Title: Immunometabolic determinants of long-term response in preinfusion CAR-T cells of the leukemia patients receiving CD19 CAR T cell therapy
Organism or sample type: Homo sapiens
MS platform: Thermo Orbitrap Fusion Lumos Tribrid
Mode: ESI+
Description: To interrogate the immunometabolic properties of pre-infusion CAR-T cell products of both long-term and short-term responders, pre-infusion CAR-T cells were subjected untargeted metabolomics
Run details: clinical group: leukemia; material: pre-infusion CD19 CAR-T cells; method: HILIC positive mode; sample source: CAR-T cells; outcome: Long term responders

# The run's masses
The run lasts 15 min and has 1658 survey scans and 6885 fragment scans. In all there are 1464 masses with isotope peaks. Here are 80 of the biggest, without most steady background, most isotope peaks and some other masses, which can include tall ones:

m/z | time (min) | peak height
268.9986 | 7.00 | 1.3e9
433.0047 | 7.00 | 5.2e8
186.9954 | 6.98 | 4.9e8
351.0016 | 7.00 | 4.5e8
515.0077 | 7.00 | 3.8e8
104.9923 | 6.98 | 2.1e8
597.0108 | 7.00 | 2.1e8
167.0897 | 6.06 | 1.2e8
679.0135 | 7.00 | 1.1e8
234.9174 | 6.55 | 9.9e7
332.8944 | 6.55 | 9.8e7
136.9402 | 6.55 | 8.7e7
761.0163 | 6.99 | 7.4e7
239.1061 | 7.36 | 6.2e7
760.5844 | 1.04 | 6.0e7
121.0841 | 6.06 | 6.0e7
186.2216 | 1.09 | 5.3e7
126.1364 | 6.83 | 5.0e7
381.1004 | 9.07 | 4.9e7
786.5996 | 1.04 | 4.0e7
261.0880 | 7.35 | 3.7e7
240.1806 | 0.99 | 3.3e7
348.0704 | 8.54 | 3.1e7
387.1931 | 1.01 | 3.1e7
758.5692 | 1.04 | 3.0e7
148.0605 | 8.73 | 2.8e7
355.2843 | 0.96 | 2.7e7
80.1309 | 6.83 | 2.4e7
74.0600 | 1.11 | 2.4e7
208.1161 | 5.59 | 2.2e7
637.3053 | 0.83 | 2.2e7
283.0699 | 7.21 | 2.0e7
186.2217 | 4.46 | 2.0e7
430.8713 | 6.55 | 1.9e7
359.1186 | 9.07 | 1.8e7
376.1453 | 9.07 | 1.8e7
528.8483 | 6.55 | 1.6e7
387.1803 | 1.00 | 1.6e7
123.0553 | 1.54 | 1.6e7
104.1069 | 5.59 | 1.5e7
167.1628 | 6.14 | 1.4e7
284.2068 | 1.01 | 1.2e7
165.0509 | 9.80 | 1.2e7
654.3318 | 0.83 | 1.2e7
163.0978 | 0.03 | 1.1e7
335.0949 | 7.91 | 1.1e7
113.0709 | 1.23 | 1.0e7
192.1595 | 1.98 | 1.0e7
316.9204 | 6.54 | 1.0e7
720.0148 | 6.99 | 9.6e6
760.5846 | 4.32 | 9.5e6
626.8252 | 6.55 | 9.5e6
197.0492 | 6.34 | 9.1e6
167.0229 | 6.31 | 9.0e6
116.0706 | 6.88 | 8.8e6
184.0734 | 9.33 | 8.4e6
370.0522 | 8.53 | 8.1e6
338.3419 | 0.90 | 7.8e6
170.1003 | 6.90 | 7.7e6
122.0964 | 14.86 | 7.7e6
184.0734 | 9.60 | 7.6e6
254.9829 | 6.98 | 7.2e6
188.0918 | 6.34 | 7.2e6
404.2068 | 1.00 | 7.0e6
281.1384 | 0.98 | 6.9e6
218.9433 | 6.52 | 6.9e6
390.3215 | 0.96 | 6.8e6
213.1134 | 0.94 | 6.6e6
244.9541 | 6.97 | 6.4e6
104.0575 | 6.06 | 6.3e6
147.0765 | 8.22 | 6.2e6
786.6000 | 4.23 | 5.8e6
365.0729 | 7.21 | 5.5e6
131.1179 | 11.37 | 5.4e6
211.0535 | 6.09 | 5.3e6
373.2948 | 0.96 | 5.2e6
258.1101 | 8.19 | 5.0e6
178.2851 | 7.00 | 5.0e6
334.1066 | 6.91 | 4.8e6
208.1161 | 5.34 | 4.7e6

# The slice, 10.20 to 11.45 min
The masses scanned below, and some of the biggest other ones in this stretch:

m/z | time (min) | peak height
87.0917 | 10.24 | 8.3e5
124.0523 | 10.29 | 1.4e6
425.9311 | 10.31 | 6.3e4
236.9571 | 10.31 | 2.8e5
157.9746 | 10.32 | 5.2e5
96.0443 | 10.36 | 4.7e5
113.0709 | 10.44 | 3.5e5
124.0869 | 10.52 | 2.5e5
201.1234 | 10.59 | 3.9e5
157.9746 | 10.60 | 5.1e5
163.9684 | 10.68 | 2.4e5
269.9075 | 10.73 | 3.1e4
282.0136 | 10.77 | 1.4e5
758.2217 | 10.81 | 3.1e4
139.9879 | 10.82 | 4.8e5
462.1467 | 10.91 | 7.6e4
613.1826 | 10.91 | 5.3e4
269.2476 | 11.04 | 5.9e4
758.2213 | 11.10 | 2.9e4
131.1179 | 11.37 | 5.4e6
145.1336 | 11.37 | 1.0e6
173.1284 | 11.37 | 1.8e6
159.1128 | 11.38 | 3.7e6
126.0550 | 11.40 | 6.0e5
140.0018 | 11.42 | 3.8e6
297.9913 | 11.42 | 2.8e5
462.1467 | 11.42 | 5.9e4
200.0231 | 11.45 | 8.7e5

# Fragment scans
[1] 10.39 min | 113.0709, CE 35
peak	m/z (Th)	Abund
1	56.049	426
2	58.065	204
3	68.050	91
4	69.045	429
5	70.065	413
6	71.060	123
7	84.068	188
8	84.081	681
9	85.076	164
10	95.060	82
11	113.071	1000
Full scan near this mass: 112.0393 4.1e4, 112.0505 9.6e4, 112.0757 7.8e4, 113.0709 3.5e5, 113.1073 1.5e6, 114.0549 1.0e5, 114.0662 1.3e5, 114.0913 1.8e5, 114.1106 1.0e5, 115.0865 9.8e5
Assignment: Neutral losses: HNCO to 70.065. Composition C5H9N2O+; not identified further. (p = 1.00) The spectrum may be mixed.

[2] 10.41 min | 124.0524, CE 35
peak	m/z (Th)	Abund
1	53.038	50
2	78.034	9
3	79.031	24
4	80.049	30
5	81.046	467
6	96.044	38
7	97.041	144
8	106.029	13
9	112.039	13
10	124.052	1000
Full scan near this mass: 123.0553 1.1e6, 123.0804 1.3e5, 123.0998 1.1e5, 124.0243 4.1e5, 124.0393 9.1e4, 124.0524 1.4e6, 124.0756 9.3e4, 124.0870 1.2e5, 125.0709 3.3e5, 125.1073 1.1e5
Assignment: Neutral losses: HCN to 97.041, HNCO to 81.046. Small ions: 96.044 C5H6NO+, 80.049 C5H6N+, 53.038 C4H5+. No formula scored well. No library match.

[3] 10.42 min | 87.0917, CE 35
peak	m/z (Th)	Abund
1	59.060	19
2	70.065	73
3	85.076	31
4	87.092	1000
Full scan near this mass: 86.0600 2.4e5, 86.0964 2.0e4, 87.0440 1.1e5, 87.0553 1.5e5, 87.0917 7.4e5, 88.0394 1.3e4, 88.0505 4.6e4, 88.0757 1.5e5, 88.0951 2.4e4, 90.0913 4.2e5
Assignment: Neutral losses: NH3 to 70.065, C2H4 to 59.060. [M+H]+ of C4H10N2, probably Piperazine, C1CNCCN1. (p = 0.80).
Candidates for C4H10N2 [M+H]+, with the chance of each:
- 80% Piperazine, C1CNCCN1
- 20% not listed

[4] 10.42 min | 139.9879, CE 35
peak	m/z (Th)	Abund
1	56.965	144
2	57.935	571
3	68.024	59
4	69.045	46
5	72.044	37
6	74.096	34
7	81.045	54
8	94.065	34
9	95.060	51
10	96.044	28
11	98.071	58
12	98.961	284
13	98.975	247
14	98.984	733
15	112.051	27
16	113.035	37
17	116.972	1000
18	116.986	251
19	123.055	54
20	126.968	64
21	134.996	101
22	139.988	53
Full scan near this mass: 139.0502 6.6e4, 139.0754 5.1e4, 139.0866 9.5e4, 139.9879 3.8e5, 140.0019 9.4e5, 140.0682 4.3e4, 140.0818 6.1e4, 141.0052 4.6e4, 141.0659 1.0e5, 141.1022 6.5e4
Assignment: Likely inorganic or metal-containing ion. (p = 0.80) The spectrum may be mixed.

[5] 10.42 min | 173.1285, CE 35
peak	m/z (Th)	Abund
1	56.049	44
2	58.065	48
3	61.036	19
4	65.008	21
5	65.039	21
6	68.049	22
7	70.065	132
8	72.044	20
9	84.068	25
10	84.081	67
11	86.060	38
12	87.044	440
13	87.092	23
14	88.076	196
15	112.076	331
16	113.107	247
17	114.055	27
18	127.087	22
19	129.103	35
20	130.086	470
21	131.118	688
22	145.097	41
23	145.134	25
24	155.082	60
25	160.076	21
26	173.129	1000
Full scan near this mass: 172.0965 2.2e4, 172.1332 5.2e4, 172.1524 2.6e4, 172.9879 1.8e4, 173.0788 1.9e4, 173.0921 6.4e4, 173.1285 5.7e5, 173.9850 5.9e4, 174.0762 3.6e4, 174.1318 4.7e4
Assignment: Neutral losses: C2H2O to 131.118, C2H4O2 to 113.107. Fragments: 131.118 C6H15N2O+, 130.086 C6H12NO2+, 112.076 C6H10NO+, 87.044 C4H7O2+. [M+H]+ of C8H16N2O2; a weak lead is 1-[4-(2-hydroxyethyl)piperazin-1-yl]ethanone, CC(=O)N1CCN(CCO)CC1 or something close to it. (p = 0.51).
Candidates for C8H16N2O2 [M+H]+, with the chance of each:
- 40% 1-[4-(2-hydroxyethyl)piperazin-1-yl]ethanone, CC(=O)N1CCN(CCO)CC1
- 11% 2-piperazin-1-ylethyl acetate, CC(=O)OCCN1CCNCC1
- 49% not listed

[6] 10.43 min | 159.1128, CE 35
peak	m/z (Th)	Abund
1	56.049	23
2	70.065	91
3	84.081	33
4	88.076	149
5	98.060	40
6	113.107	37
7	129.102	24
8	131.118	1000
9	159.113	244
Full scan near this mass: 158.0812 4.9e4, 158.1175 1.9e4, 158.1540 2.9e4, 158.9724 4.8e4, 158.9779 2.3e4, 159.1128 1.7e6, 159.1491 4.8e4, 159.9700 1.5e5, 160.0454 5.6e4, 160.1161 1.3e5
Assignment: Neutral losses: CO to 131.118. [M+H]+ of C7H14N2O2, probably 4-(2-hydroxyethyl)piperazine-1-carbaldehyde, O=CN1CCN(CCO)CC1. (p = 0.74). Likely class: Diazinanes.
Candidates for C7H14N2O2 [M+H]+, with the chance of each:
- 74% 4-(2-hydroxyethyl)piperazine-1-carbaldehyde, O=CN1CCN(CCO)CC1
- 3% 1-(2-hydroxyethyl)-3-methylpiperazin-2-one, CC1NCCN(CCO)C1=O
- 23% not listed

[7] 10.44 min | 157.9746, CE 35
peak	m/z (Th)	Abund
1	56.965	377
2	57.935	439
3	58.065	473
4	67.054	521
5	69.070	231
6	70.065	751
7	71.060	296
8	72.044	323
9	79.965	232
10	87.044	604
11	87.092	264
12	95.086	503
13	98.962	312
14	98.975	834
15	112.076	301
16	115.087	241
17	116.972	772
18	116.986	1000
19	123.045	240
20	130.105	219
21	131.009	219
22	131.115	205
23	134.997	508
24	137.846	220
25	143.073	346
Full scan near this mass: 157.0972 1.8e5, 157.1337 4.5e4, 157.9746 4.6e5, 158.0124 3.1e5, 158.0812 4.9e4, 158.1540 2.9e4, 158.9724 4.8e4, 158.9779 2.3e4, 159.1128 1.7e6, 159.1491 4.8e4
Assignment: No formula scored well. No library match.

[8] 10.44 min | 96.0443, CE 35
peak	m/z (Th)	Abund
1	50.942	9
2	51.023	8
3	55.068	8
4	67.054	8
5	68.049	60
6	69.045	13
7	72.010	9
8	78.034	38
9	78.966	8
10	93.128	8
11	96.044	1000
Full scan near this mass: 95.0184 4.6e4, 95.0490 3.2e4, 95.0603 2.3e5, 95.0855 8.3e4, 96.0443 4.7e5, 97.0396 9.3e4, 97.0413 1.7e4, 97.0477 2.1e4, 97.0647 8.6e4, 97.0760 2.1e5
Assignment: Neutral losses: H2O to 78.034, CO to 68.049, CH3NO to 51.023. Likely formula C5H5NO ([M+H]+, ion C5H6NO+). This scan alone may not settle the call. (p = 0.89).
Candidates for C5H5NO [M+H]+, with the chance of each:
- 25% 4-Pyridinol, O=c1cc[nH]cc1
- 8% 3-hydroxypyridine, Oc1cccnc1
- 5% 2-Pyridone, O=c1cccc[nH]1
- 62% not listed

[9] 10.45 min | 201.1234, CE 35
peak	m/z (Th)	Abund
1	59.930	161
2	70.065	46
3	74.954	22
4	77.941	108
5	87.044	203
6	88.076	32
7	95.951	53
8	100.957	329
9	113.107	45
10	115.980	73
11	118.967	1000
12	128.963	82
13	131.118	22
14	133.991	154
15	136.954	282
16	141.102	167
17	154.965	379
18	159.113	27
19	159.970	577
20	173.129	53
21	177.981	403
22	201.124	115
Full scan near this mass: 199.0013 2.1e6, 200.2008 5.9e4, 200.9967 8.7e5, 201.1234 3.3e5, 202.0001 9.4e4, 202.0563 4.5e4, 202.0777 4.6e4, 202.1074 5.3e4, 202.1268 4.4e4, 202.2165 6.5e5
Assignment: Assigned ions: 173.129 C8H17N2O2+, 141.102 C7H13N2O+, 87.044 C4H7O2+. Tentative composition C9H17N2O3+. Much of the strong signal is not assigned to this ion. The spectrum may be mixed.

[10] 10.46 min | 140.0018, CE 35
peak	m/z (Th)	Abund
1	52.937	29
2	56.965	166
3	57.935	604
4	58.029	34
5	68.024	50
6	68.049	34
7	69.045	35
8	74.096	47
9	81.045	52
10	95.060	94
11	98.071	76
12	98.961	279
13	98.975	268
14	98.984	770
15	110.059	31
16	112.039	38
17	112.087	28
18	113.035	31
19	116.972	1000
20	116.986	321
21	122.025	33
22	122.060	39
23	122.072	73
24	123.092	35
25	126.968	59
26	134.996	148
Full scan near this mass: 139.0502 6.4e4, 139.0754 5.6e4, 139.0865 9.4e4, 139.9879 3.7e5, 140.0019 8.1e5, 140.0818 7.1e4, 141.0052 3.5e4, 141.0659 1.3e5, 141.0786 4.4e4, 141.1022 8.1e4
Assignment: Likely inorganic or metal-containing ion. (p = 0.80)

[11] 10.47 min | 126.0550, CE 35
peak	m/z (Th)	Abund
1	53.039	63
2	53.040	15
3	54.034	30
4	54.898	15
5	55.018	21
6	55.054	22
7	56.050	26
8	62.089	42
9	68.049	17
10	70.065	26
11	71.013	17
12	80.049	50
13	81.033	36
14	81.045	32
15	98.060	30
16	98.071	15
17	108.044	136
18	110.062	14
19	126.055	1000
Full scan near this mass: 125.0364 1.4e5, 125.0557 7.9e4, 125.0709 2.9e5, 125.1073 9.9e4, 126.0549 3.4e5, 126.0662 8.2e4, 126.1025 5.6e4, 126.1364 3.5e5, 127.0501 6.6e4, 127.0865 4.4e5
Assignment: Neutral losses: H2O to 108.044, CH2O2 to 80.049. Likely formula C6H7NO2 ([M+H]+, ion C6H8NO2+). (p = 0.77) The spectrum may be mixed.
Candidates for C6H7NO2 [M+H]+, with the chance of each:
- 4% 3-hydroxy-6-methyl-1H-pyridin-2-one, Cc1ccc(O)c(=O)[nH]1
- 4% Cc1[nH]ccc(=O)c1O
- 3% Cc1occc(=O)c1N (in silico)
- 3% 4,5-dihydro-1H-azepine-2,3-dione, O=C1CCC=CNC1=O
- 3% 3-iminocyclohexane-1,2-dione, N=C1CCCC(=O)C1=O
- 83% not listed

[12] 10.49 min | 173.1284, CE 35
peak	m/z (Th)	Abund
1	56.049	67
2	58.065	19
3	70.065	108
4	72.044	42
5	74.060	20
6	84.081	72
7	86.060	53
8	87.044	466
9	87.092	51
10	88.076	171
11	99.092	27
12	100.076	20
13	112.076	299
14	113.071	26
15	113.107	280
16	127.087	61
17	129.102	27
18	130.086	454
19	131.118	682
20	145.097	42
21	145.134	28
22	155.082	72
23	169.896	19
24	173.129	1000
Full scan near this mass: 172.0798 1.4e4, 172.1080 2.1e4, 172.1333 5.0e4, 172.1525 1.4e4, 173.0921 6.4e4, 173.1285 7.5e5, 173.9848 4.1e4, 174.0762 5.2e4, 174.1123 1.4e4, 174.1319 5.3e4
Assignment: Neutral losses: C2H2O to 131.118, C2H4O2 to 113.107. [M+H]+ of C8H16N2O2; a weak lead is 1-[4-(2-hydroxyethyl)piperazin-1-yl]ethanone, CC(=O)N1CCN(CCO)CC1 or something close to it. (p = 0.51).
Candidates for C8H16N2O2 [M+H]+, with the chance of each:
- 40% 1-[4-(2-hydroxyethyl)piperazin-1-yl]ethanone, CC(=O)N1CCN(CCO)CC1
- 11% 2-piperazin-1-ylethyl acetate, CC(=O)OCCN1CCNCC1
- 49% not listed

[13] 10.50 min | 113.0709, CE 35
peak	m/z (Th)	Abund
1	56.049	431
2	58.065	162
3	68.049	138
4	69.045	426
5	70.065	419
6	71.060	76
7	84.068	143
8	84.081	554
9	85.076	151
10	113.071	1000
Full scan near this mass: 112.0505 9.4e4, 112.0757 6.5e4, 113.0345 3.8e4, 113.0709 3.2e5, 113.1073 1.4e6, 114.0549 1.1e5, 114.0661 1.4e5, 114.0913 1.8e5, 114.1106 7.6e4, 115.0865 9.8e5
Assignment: Neutral losses: HNCO to 70.065. Composition C5H9N2O+; not identified further. (p = 1.00) The spectrum may be mixed.

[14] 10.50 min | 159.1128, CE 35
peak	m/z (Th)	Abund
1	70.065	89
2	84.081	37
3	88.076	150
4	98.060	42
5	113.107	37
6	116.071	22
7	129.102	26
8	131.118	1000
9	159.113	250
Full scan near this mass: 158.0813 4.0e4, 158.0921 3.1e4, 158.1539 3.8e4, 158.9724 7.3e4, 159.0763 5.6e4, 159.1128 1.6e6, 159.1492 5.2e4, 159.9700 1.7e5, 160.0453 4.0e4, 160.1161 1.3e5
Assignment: Neutral losses: CO to 131.118. [M+H]+ of C7H14N2O2, probably 4-(2-hydroxyethyl)piperazine-1-carbaldehyde, O=CN1CCN(CCO)CC1. (p = 0.74). Likely class: Diazinanes.
Candidates for C7H14N2O2 [M+H]+, with the chance of each:
- 74% 4-(2-hydroxyethyl)piperazine-1-carbaldehyde, O=CN1CCN(CCO)CC1
- 3% 1-(2-hydroxyethyl)-3-methylpiperazin-2-one, CC1NCCN(CCO)C1=O
- 23% not listed

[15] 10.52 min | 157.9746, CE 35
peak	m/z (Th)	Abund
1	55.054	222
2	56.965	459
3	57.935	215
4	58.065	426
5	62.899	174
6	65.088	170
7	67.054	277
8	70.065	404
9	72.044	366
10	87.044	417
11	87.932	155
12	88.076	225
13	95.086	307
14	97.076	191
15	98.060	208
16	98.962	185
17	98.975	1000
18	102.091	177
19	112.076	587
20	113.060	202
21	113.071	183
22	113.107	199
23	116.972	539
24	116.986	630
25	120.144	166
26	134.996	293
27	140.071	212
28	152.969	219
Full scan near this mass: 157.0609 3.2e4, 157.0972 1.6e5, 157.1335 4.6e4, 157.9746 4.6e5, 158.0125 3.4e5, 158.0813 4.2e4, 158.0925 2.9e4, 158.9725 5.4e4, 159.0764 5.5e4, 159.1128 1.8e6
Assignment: No formula scored well. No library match. The spectrum may be mixed.

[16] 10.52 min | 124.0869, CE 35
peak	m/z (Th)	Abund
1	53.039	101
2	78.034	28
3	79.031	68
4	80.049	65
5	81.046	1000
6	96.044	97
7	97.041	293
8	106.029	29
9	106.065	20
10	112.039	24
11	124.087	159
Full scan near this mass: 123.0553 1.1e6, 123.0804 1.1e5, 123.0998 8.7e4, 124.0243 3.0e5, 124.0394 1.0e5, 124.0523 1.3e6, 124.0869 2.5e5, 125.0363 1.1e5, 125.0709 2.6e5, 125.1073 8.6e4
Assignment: Fragment formulas: 80.049 C5H6N+, 53.039 C4H5+. Likely formula C6H9N3 ([M+H]+, ion C6H10N3+). The spectrum may be mixed.

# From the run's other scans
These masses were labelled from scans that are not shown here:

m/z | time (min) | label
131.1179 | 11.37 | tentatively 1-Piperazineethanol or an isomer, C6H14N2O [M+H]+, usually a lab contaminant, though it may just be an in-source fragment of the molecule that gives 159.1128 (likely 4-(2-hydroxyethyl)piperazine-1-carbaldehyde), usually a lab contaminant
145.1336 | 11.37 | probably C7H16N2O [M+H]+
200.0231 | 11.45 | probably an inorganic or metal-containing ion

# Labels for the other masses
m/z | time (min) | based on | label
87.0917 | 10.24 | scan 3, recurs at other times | likely Piperazine, C4H10N2 [M+H]+ (perhaps background, or a peak's tail)
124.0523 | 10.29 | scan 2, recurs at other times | unknown (perhaps background, or a peak's tail)
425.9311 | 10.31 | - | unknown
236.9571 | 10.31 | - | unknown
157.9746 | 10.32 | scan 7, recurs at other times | unknown (perhaps background, or a peak's tail)
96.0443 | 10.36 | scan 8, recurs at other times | probably C5H5NO [M+H]+ (perhaps background, or a peak's tail)
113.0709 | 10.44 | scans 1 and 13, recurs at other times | C5H9N2O+ (the spectrum may be mixed) (perhaps background, or a peak's tail)
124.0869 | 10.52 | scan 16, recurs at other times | probably C6H9N3 [M+H]+ (the spectrum may be mixed) (perhaps background, or a peak's tail)
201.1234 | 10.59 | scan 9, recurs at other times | tentatively C9H17N2O3+ (the spectrum may be mixed) (perhaps background, or a peak's tail)
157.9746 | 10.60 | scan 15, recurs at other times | unknown (perhaps background, or a peak's tail)
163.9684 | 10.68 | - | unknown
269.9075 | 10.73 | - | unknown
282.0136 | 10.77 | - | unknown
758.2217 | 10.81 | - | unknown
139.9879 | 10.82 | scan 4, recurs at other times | probably an inorganic or metal-containing ion (perhaps background, or a peak's tail)
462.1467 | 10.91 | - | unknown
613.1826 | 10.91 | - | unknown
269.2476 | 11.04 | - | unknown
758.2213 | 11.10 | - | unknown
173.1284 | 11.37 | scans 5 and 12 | tentatively 1-[4-(2-hydroxyethyl)piperazin-1-yl]ethanone or an isomer, C8H16N2O2 [M+H]+
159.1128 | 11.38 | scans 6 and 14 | likely 4-(2-hydroxyethyl)piperazine-1-carbaldehyde, C7H14N2O2 [M+H]+, usually a lab contaminant
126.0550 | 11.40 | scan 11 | probably C6H7NO2 [M+H]+ (the spectrum may be mixed)
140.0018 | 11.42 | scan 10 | probably an inorganic or metal-containing ion
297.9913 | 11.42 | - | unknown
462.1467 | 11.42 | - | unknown